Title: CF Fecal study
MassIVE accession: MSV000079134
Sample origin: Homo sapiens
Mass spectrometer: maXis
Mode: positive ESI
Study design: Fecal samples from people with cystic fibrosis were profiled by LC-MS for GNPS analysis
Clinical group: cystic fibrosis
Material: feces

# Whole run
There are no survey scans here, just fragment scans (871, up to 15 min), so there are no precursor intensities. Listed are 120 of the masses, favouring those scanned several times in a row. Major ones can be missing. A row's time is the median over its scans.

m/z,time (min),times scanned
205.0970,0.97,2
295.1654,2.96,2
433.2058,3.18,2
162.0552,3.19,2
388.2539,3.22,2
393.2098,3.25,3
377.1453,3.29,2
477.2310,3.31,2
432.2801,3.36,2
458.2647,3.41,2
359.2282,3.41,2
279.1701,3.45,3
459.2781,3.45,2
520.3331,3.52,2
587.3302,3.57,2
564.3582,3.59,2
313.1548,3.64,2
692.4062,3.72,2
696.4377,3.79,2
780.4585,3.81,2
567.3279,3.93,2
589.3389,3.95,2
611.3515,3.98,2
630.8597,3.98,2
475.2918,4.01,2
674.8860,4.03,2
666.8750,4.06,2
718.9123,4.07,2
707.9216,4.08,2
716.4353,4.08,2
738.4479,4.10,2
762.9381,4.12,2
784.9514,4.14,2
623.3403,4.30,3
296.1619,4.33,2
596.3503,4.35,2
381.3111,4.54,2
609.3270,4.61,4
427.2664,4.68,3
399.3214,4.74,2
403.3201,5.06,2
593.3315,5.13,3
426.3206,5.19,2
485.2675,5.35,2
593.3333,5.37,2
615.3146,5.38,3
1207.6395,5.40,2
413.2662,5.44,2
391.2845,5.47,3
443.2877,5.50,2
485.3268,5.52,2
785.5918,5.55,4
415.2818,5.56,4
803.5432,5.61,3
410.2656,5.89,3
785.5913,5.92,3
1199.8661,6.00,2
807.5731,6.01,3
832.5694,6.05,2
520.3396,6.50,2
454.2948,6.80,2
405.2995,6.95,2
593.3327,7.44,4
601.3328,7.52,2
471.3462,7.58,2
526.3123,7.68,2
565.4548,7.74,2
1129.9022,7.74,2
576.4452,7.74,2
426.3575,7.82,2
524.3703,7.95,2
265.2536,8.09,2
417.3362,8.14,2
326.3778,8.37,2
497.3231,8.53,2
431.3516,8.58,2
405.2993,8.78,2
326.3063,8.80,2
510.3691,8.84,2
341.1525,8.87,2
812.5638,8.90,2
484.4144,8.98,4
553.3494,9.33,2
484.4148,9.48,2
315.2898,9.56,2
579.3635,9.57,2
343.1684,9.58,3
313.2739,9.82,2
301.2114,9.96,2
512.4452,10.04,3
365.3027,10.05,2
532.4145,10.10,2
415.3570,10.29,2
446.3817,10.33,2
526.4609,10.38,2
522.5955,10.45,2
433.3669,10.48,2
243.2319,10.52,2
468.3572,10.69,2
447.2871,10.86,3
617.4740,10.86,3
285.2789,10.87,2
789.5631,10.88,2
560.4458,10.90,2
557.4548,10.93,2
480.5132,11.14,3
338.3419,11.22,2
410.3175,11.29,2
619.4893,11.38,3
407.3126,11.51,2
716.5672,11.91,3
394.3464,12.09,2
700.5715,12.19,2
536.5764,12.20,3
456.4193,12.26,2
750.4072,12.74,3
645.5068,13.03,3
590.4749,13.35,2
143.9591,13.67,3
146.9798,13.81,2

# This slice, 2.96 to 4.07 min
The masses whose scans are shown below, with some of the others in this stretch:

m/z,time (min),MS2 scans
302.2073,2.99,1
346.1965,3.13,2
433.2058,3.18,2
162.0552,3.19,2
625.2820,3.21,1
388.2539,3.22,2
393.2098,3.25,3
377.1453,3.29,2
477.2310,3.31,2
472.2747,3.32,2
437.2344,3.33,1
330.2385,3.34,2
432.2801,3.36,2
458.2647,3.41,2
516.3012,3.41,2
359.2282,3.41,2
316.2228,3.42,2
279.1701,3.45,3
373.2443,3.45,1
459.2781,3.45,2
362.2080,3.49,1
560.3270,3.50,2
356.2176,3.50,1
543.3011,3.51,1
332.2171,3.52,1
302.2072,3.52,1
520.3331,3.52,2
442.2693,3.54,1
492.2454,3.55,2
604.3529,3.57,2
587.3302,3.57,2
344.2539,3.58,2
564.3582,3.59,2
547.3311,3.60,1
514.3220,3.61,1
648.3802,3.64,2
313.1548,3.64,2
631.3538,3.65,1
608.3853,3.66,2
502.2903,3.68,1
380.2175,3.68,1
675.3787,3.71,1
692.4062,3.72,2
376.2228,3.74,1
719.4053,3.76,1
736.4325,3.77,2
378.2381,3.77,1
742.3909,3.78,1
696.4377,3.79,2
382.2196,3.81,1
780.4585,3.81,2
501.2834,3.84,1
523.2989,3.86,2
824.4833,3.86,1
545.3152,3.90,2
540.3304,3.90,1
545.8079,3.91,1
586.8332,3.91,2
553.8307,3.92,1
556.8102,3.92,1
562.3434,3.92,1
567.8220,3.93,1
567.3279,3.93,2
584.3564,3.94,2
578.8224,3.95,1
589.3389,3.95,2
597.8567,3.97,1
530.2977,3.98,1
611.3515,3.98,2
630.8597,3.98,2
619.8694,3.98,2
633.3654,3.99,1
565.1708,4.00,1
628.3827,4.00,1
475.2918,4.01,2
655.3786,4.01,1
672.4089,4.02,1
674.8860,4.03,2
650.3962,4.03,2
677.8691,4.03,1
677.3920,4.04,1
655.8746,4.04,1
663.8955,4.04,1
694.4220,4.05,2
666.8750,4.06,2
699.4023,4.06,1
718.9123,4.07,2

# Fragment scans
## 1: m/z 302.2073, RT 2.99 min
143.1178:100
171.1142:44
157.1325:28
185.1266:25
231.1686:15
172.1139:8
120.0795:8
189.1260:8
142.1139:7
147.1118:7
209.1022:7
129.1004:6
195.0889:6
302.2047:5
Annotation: Ion C14H28N3O4+, likely [M+H]+ of C14H27N3O4; structure open. This scan alone may not settle the call. Estimated probability 0.93.
Chance of each structure for C14H27N3O4 [M+H]+:
- Ala-Leu-Val, CC(C)CC(NC(=O)C(C)N)C(=O)NC(C(=O)O)C(C)C (16%)
- Ala-Ile-Val, CCC(C)C(NC(=O)C(C)N)C(=O)NC(C(=O)O)C(C)C (8%)
- Ala-Val-Leu, CC(C)CC(NC(=O)C(NC(=O)C(C)N)C(C)C)C(=O)O (3%)
- other (73%)
Assigned peaks:
- 143.1178 C7H15N2O+
- 147.1118 C6H15N2O2+
- 157.1325 C8H17N2O+
- 302.2047 C14H28N3O4+ (precursor)

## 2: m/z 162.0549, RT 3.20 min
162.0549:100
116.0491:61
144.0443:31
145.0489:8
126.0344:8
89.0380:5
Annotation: Ion formula C9H8NO2+; adduct and structure open. Estimated probability 1.00.
Assigned peaks:
- 89.0380 C7H5+
- 116.0491 C8H6N+
- 144.0443 C9H6NO+
- 162.0549 C9H8NO2+ (precursor)

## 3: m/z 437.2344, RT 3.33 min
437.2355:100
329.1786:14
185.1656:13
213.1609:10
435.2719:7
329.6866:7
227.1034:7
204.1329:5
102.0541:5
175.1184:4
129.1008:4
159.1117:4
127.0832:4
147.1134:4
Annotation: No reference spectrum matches. No formula scored well. By mass alone: 102.0541 C4H8NO2+.

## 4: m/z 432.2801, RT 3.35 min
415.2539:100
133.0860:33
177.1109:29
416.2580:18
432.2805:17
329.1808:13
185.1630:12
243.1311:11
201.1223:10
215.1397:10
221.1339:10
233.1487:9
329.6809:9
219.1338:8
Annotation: Likely Nonaethylene glycol, OCCOCCOCCOCCOCCOCCOCCOCCOCCO (C18H38O10, [M+NH4]+). Estimated probability 0.81. Likely class: Organooxygen compounds. This scan alone may not settle the call.
Chance of each structure for C18H38O10 [M+NH4]+:
- Nonaethylene glycol, OCCOCCOCCOCCOCCOCCOCCOCCOCCO (81%)
- other (19%)
Assigned peaks:
- 133.0860 C6H13O3+
- 329.1808 C13H29O9+
- 415.2539 C18H39O10+
- 432.2805 C18H42NO10+ (precursor)

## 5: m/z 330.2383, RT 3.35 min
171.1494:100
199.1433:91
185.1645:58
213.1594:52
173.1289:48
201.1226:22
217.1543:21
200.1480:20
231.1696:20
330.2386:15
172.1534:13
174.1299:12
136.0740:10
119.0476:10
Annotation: Ion C16H32N3O4+, likely [M+H]+ of C16H31N3O4; structure open. Estimated probability 0.96.
Chance of each structure for C16H31N3O4 [M+H]+:
- Val-Val-Ile, CCC(C)C(NC(=O)C(NC(=O)C(N)C(C)C)C(C)C)C(=O)O (16%)
- Val-Val-Leu, CC(C)CC(NC(=O)C(NC(=O)C(N)C(C)C)C(C)C)C(=O)O (12%)
- other (72%)
Assigned peaks:
- 171.1494 C9H19N2O+
- 173.1289 C8H17N2O2+
- 185.1645 C10H21N2O+
- 199.1433 C10H19N2O2+
- 201.1226 C9H17N2O3+
- 213.1594 C11H21N2O2+
- 217.1543 C10H21N2O3+
- 231.1696 C11H23N2O3+
- 330.2386 C16H32N3O4+ (precursor)

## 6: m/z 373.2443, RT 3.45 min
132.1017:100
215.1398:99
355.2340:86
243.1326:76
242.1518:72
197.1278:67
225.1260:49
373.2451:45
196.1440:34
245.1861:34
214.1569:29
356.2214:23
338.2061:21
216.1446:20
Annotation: Ion C17H33N4O5+, likely [M+H]+ of C17H32N4O5; structure open. Estimated probability 0.91.
Assigned peaks:
- 132.1017 C6H14NO2+
- 196.1440 C10H18N3O+
- 197.1278 C10H17N2O2+
- 215.1398 C10H19N2O3+
- 225.1260 C14H15N3+•
- 243.1326 C11H19N2O4+
- 245.1861 C12H25N2O3+
- 338.2061 C17H28N3O4+
- 355.2340 C17H31N4O4+
- 373.2451 C17H33N4O5+ (precursor)

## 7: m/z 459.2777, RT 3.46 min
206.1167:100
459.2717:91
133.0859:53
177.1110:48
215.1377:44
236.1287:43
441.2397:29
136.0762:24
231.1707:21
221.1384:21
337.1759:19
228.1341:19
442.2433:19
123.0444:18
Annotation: Ion formula C20H43O11+; adduct and structure open. This scan alone may not settle the call.

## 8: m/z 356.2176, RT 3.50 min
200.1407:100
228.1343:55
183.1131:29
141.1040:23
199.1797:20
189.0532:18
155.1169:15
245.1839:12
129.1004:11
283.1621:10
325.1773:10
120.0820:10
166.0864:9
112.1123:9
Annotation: Comes out with scan 6, and the two masses fit one molecule, C17H32N4O5, as [M+H]+ there and [M+H-NH3]+ here. So this ion is probably C17H30N3O5+.
Assigned peaks:
- 112.1123 C7H14N+
- 155.1169 C8H15N2O+
- 166.0864 C9H12NO2+
- 183.1131 C9H15N2O2+
- 189.0532 C9H7N3O2+•
- 199.1797 C11H23N2O+
- 228.1343 C10H18N3O3+

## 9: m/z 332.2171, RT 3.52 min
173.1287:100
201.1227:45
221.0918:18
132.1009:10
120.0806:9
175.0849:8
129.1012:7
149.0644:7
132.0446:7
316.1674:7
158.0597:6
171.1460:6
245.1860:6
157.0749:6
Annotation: Ion C15H30N3O5+, likely [M+H]+ of C15H29N3O5; structure open. Estimated probability 0.92. Likely class: Carboxylic acids and derivatives.
Chance of each structure for C15H29N3O5 [M+H]+:
- Ser-Leu-Leu, CC(C)CC(NC(=O)C(CC(C)C)NC(=O)C(N)CO)C(=O)O (23%)
- Ser-Leu-Ile, CCC(C)C(NC(=O)C(CC(C)C)NC(=O)C(N)CO)C(=O)O (9%)
- Ser-Ile-Leu, CCC(C)C(NC(=O)C(N)CO)C(=O)NC(CC(C)C)C(=O)O (7%)
- Ser-Ile-Ile, CCC(C)C(NC(=O)C(NC(=O)C(N)CO)C(C)CC)C(=O)O (5%)
- other (56%)
Assigned peaks:
- 120.0806 C8H10N+
- 129.1012 C6H13N2O+
- 132.0446 C8H6NO+
- 132.1009 C6H14NO2+
- 158.0597 C10H8NO+
- 173.1287 C8H17N2O2+
- 201.1227 C9H17N2O3+
- 245.1860 C12H25N2O3+

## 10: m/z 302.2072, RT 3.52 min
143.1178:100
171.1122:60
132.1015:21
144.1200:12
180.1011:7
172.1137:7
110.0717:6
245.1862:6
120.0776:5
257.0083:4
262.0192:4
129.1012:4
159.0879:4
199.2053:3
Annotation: Ion C14H28N3O4+, likely [M+H]+ of C14H27N3O4; structure open. Estimated probability 0.96.
Chance of each structure for C14H27N3O4 [M+H]+:
- Gly-Leu-Leu, CC(C)CC(NC(=O)C(CC(C)C)NC(=O)CN)C(=O)O (7%)
- Gly-Leu-Ile, CCC(C)C(NC(=O)C(CC(C)C)NC(=O)CN)C(=O)O (6%)
- CC(C)CC(N)C(=O)NCC(=O)NC(CC(C)C)C(=O)O (5%)
- other (82%)
Assigned peaks:
- 110.0717 C5H8N3+
- 120.0776 C3H10N3O2+
- 132.1015 C6H14NO2+
- 143.1178 C7H15N2O+
- 171.1122 C8H15N2O2+
- 245.1862 C12H25N2O3+

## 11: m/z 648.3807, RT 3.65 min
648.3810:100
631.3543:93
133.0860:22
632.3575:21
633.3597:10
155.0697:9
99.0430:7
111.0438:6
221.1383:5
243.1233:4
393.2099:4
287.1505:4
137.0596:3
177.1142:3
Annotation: Ion C28H58NO15+, likely [M+NH4]+ of C28H54O15; structure open. Estimated probability 0.92.
Chance of each structure for C28H54O15 [M+NH4]+:
- OCCOCCOCCOCCOCCOCCOC1COC2C(OCCOCCOCCOCCOCCO)COC12 (in silico) (8%)
- O=C(O)CCCCC(=O)OCCOCCOCCOCCOCCOCCOCCOCCOCCOCCOCCO (5%)
- other (87%)
Assigned peaks:
- 111.0438 C6H7O2+
- 133.0860 C6H13O3+
- 155.0697 C8H11O3+
- 221.1383 C10H21O5+
- 243.1233 C12H19O5+
- 631.3543 C28H55O15+
- 648.3810 C28H58NO15+ (precursor)

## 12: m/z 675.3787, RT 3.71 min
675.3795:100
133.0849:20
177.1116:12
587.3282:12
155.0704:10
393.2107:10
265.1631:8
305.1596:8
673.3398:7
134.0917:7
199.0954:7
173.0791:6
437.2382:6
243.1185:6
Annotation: Ion formula C30H59O16+; adduct and structure open. Another ion of the same compound would help confirm this. Estimated probability 0.93.
Assigned peaks:
- 133.0849 C6H13O3+
- 155.0704 C8H11O3+
- 177.1116 C8H17O4+
- 199.0954 C10H15O4+
- 265.1631 C12H25O6+
- 305.1596 C14H25O7+
- 393.2107 C18H33O9+
- 437.2382 C20H37O10+
- 587.3282 C26H51O14+
- 675.3795 C30H59O16+ (precursor)

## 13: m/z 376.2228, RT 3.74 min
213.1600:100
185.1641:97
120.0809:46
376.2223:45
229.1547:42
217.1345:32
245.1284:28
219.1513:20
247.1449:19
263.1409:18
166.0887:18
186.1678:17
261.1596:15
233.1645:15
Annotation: Ion formula probably C20H30N3O4+. Estimated probability 0.55.
Chance of each structure for C20H29N3O4 [M+H]+:
- Phe-Pro-Ile, CCC(C)C(NC(=O)C1CCCN1C(=O)C(N)Cc1ccccc1)C(=O)O (16%)
- CC(C)C(NC(=O)C1CCN(C(=O)C(N)Cc2ccccc2)CC1)C(=O)O (4%)
- other (80%)
Assigned peaks:
- 120.0809 C8H10N+
- 185.1641 C10H21N2O+
- 213.1600 C11H21N2O2+
- 217.1345 C13H17N2O+
- 229.1547 C11H21N2O3+
- 233.1645 C14H21N2O+
- 245.1284 C14H17N2O2+
- 247.1449 C14H19N2O2+
- 261.1596 C15H21N2O2+
- 263.1409 C17H17N3+•
- 376.2223 C20H30N3O4+ (precursor)

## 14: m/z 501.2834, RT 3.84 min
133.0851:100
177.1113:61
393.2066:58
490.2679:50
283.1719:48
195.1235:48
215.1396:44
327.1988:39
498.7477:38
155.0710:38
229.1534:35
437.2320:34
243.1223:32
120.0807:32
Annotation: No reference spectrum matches. No formula scored well. By mass alone: 120.0807 C8H10N+. Commonly read as 120.0807 (phenylalanine immonium), though other structures fit.

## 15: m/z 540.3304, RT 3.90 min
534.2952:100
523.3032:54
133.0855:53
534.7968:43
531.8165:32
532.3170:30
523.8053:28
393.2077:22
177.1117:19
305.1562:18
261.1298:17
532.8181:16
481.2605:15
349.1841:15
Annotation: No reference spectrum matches. No formula scored well. Losses from the precursor: NH3 to 523.3032.

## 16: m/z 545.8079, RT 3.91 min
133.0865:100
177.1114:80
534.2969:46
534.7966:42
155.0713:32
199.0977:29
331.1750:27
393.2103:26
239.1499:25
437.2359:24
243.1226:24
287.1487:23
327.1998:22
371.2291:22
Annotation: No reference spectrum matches. No formula scored well. By mass alone: 133.0865 C6H13O3+. Commonly read as 133.0865 (polyethylene glycol unit), though other structures fit.

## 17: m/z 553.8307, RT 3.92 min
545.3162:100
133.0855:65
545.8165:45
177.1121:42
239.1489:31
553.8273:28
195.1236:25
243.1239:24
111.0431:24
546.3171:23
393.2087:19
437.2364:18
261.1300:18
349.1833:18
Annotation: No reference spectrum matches. No formula scored well.

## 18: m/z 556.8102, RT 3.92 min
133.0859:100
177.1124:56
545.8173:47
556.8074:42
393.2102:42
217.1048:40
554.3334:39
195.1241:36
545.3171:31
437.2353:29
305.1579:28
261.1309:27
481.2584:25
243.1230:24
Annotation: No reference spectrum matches. No formula scored well. By mass alone: 133.0859 C6H13O3+. Commonly read as 133.0859 (polyethylene glycol unit), though other structures fit.

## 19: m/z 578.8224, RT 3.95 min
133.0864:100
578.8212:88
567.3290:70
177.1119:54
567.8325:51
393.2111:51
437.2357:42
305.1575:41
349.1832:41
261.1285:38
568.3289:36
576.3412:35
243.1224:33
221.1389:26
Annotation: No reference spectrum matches. No formula scored well. By mass alone: 133.0864 C6H13O3+. Commonly read as 133.0864 (polyethylene glycol unit), though other structures fit.

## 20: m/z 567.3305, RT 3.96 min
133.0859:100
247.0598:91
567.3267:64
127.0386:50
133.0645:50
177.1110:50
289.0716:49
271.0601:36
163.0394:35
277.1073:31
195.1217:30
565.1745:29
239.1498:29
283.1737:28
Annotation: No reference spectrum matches. No formula scored well. By mass alone: 133.0859 C6H13O3+. Commonly read as 133.0859 (polyethylene glycol unit), though other structures fit.

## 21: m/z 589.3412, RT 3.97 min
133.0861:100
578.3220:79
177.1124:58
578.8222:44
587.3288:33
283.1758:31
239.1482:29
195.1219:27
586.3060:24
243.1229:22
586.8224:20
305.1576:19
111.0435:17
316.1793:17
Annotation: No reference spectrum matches. No formula scored well. By mass alone: 133.0861 C6H13O3+. Commonly read as 133.0861 (polyethylene glycol unit), though other structures fit.

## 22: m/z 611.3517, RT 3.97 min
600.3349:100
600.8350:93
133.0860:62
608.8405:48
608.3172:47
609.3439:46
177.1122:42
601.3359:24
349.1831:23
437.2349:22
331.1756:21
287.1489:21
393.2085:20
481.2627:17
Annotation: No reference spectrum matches. No formula scored well. By mass alone: 133.0860 C6H13O3+. Commonly read as 133.0860 (polyethylene glycol unit), though other structures fit.

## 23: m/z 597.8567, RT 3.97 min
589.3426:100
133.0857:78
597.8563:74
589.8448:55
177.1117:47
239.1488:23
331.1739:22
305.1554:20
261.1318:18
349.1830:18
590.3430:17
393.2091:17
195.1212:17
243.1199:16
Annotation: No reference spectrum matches. No formula scored well.

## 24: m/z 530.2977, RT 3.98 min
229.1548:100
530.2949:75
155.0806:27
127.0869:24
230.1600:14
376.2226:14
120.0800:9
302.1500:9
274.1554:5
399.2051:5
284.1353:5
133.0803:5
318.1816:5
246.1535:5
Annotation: Ion C27H40N5O6+, likely [M+H]+ of C27H39N5O6; structure open. Estimated probability 0.94. Likely class: Polypeptides.
Chance of each structure for C27H39N5O6 [M+H]+:
- CCC(C)C(NC(=O)C1CCCN1C(=O)C(Cc1ccccc1)NC(=O)C1CCCN1C(=O)CN)C(=O)O (49%)
- CC(C)CC(NC(=O)C1CCCN1C(=O)C(Cc1ccccc1)NC(=O)C1CCCN1C(=O)CN)C(=O)O (21%)
- other (30%)
Assigned peaks:
- 120.0800 C8H10N+
- 127.0869 C6H11N2O+
- 155.0806 C7H11N2O2+
- 229.1548 C11H21N2O3+
- 274.1554 C15H20N3O2+
- 284.1353 C11H18N5O4+
- 302.1500 C16H20N3O3+
- 318.1816 C17H24N3O3+
- 376.2226 C20H30N3O4+
- 530.2949 C27H40N5O6+ (precursor)

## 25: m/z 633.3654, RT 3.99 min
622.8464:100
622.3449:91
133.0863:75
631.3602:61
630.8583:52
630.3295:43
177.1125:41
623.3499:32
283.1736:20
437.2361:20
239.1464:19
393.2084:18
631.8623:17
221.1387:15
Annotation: Ion formula probably C28H57O15+. This scan alone may not settle the call.

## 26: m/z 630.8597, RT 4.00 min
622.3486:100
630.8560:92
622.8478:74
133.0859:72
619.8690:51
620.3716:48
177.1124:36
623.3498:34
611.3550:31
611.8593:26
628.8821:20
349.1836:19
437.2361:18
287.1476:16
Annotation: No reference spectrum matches. No formula scored well. By mass alone: 133.0859 C6H13O3+. Commonly read as 133.0859 (polyethylene glycol unit), though other structures fit.

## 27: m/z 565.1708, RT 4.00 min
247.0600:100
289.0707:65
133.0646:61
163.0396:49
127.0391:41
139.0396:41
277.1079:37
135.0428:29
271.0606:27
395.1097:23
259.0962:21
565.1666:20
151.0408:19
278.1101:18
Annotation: Ion C30H29O11+, likely [M+H]+ of C30H28O11; structure open. Estimated probability 0.74.
Assigned peaks:
- 127.0391 C6H7O3+
- 133.0646 C9H9O+
- 139.0396 C7H7O3+
- 163.0396 C9H7O3+
- 247.0600 C13H11O5+
- 259.0962 C15H15O4+
- 271.0606 C15H11O5+
- 277.1079 C15H17O5+
- 289.0707 C15H13O6+
- 565.1666 C30H29O11+ (precursor)

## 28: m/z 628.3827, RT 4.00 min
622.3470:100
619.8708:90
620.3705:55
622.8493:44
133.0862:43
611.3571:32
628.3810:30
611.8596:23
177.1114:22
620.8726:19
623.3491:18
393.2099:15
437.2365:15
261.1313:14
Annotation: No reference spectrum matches. No formula scored well. Losses from the precursor: NH3 to 611.3571. By mass alone: 133.0862 C6H13O3+. Commonly read as 133.0862 (polyethylene glycol unit), though other structures fit.

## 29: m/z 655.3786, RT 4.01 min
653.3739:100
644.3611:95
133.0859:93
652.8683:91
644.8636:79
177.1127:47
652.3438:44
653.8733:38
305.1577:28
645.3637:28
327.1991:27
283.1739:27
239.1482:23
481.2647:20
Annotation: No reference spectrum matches. No formula scored well. By mass alone: 133.0859 C6H13O3+. Commonly read as 133.0859 (polyethylene glycol unit), though other structures fit.

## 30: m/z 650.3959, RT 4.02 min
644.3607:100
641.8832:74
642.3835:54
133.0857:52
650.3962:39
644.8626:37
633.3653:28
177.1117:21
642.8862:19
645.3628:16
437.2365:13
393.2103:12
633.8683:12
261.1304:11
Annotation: Ion formula probably C28H60NO15+. Another ion of the same compound would help confirm this. Much of the strong signal is not assigned to this ion.

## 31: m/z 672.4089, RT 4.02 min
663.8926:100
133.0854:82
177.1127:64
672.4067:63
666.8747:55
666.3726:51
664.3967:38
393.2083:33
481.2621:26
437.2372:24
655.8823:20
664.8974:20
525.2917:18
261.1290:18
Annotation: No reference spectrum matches. No formula scored well.

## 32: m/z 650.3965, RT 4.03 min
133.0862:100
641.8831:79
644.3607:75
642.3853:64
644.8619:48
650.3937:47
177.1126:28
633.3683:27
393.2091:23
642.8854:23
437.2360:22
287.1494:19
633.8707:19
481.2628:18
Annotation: Ion formula probably C28H60NO15+. Another ion of the same compound would help confirm this. Much of the strong signal is not assigned to this ion.

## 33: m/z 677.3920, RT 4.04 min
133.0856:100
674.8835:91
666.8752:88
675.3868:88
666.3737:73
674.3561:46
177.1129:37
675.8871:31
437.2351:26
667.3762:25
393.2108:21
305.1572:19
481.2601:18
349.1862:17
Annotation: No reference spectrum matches. No formula scored well.

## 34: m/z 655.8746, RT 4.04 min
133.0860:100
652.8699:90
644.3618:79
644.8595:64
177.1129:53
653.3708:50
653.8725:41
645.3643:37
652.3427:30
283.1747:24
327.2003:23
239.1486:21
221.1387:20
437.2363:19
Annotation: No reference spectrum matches. No formula scored well. By mass alone: 133.0860 C6H13O3+. Commonly read as 133.0860 (polyethylene glycol unit), though other structures fit.

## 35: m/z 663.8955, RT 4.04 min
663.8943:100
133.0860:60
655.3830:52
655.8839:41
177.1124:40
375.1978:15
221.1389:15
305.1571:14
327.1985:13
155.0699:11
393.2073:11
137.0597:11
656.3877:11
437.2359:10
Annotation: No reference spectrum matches. No formula scored well. By mass alone: 133.0860 C6H13O3+. Commonly read as 133.0860 (polyethylene glycol unit), though other structures fit.

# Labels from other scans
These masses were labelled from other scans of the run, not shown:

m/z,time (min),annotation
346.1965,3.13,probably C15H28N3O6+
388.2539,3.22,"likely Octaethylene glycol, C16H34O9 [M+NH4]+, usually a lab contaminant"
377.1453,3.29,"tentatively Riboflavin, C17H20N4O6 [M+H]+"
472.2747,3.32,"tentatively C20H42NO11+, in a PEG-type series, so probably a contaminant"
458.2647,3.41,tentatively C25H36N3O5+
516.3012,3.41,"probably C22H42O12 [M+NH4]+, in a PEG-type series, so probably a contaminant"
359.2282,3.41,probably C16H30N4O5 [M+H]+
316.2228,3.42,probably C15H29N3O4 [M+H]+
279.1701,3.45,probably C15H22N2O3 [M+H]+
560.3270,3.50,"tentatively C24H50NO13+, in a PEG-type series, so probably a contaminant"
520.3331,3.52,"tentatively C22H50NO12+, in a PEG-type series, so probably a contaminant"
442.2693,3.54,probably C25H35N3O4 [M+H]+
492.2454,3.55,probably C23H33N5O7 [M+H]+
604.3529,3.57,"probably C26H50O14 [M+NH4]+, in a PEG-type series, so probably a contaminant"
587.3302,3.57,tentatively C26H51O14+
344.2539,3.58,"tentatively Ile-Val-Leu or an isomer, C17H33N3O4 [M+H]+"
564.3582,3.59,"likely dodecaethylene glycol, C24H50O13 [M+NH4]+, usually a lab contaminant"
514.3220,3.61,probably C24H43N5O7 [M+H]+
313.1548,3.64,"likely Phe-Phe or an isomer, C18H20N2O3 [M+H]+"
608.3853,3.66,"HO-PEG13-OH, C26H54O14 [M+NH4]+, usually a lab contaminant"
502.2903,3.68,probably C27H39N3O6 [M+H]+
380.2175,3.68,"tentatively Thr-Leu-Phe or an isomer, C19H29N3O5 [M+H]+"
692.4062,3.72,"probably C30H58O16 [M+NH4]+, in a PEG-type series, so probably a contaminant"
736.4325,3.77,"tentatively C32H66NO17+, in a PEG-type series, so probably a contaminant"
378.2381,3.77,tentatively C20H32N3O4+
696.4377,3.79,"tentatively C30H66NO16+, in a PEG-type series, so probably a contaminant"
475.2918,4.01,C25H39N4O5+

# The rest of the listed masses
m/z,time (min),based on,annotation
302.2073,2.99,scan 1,probably C14H27N3O4 [M+H]+
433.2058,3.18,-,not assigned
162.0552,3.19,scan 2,C9H8NO2+
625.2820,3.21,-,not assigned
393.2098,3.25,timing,"probably [M+Na]+ of the molecule that gives 388.2539 (likely Octaethylene glycol), usually a lab contaminant"
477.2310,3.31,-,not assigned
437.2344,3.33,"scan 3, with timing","probably [M+Na]+ of the molecule that gives 432.2801 (likely Nonaethylene glycol), usually a lab contaminant"
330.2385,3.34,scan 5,probably C16H31N3O4 [M+H]+
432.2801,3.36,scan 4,"likely Nonaethylene glycol, C18H38O10 [M+NH4]+, usually a lab contaminant"
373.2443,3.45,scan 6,probably C17H32N4O5 [M+H]+
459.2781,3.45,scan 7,probably C20H43O11+
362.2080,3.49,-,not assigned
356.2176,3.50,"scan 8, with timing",probably [M+H-NH3]+ of the molecule that gives 373.2443 (C17H32N4O5)
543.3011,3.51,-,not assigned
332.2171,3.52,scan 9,probably C15H29N3O5 [M+H]+
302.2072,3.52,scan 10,probably C14H27N3O4 [M+H]+
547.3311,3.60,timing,"probably [M+H]+ of the molecule that gives 564.3582 (likely dodecaethylene glycol), usually a lab contaminant"
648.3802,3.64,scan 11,"probably C28H54O15 [M+NH4]+, in a PEG-type series, so probably a contaminant"
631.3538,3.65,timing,"probably [M+H]+ of the molecule that gives 648.3802 (C28H54O15), in a PEG-type series, so probably a contaminant"
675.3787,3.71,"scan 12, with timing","probably [M+H]+ of the molecule that gives 692.4062 (C30H58O16), in a PEG-type series, so probably a contaminant"
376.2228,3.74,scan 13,tentatively C20H30N3O4+
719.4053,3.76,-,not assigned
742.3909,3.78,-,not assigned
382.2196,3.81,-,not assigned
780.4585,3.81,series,"probably a PEG-type polymer or detergent, in a series 44.026 Da apart in neutral mass"
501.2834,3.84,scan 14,not assigned
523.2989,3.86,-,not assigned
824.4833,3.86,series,"probably a PEG-type polymer or detergent, in a series 44.026 Da apart in neutral mass"
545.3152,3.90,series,"probably a PEG-type polymer or detergent, in a series 44.026 Da apart in neutral mass"
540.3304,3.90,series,"probably a PEG-type polymer or detergent, in a series 44.026 Da apart in neutral mass"
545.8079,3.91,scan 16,not assigned
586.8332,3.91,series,"probably a PEG-type polymer or detergent, in a series 44.026 Da apart in neutral mass"
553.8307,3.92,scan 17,not assigned
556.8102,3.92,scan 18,not assigned
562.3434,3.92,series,"probably a PEG-type polymer or detergent, in a series 44.026 Da apart in neutral mass"
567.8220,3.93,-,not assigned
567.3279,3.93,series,"probably a PEG-type polymer or detergent, in a series 44.026 Da apart in neutral mass"
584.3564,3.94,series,"probably a PEG-type polymer or detergent, in a series 44.026 Da apart in neutral mass"
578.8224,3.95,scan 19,not assigned
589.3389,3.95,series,"probably a PEG-type polymer or detergent, in a series 44.026 Da apart in neutral mass"
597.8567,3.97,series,"probably a PEG-type polymer or detergent, in a series 44.026 Da apart in neutral mass"
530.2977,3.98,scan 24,probably C27H39N5O6 [M+H]+
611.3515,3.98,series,"probably a PEG-type polymer or detergent, in a series 44.026 Da apart in neutral mass"
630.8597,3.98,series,"probably a PEG-type polymer or detergent, in a series 44.026 Da apart in neutral mass"
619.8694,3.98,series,"probably a PEG-type polymer or detergent, in a series 44.026 Da apart in neutral mass"
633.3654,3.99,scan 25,"tentatively C28H57O15+, in a PEG-type series, so probably a contaminant"
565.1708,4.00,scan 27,probably C30H28O11 [M+H]+
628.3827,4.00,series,"probably a PEG-type polymer or detergent, in a series 44.026 Da apart in neutral mass"
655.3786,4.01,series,"probably a PEG-type polymer or detergent, in a series 44.026 Da apart in neutral mass"
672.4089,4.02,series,"probably a PEG-type polymer or detergent, in a series 44.026 Da apart in neutral mass"
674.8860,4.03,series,"probably a PEG-type polymer or detergent, in a series 44.026 Da apart in neutral mass"
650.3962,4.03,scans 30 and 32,"tentatively C28H60NO15+ (the spectrum may be mixed), in a PEG-type series, so probably a contaminant"
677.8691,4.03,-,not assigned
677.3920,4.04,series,"probably a PEG-type polymer or detergent, in a series 44.026 Da apart in neutral mass"
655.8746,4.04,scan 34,not assigned
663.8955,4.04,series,"probably a PEG-type polymer or detergent, in a series 44.026 Da apart in neutral mass"
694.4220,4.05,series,"probably a PEG-type polymer or detergent, in a series 44.026 Da apart in neutral mass"
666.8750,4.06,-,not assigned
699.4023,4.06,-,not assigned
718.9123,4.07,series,"probably a PEG-type polymer or detergent, in a series 44.026 Da apart in neutral mass"

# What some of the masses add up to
- At 3.22 min, 2 masses probably come from one molecule, likely Octaethylene glycol (C16H34O9), usually a lab contaminant: 388.2539 [M+NH4]+ and 393.2098 [M+Na]+.
- At 3.36 min, 2 masses probably come from one molecule, likely Nonaethylene glycol (C18H38O10), usually a lab contaminant: 432.2801 [M+NH4]+ and 437.2344 [M+Na]+.
- At 3.45 min, 2 masses probably come from one molecule, C17H32N4O5: 373.2443 [M+H]+ and 356.2176 [M+H-NH3]+.
- At 3.59 min, 2 masses probably come from one molecule, likely dodecaethylene glycol (C24H50O13), usually a lab contaminant: 564.3582 [M+NH4]+ and 547.3311 [M+H]+.
- At 3.64 min, 2 masses probably come from one molecule, C28H54O15, in a PEG-type series, so probably a contaminant: 648.3802 [M+NH4]+ and 631.3538 [M+H]+.
- At 3.72 min, 2 masses probably come from one molecule, C30H58O16, in a PEG-type series, so probably a contaminant: 692.4062 [M+NH4]+ and 675.3787 [M+H]+.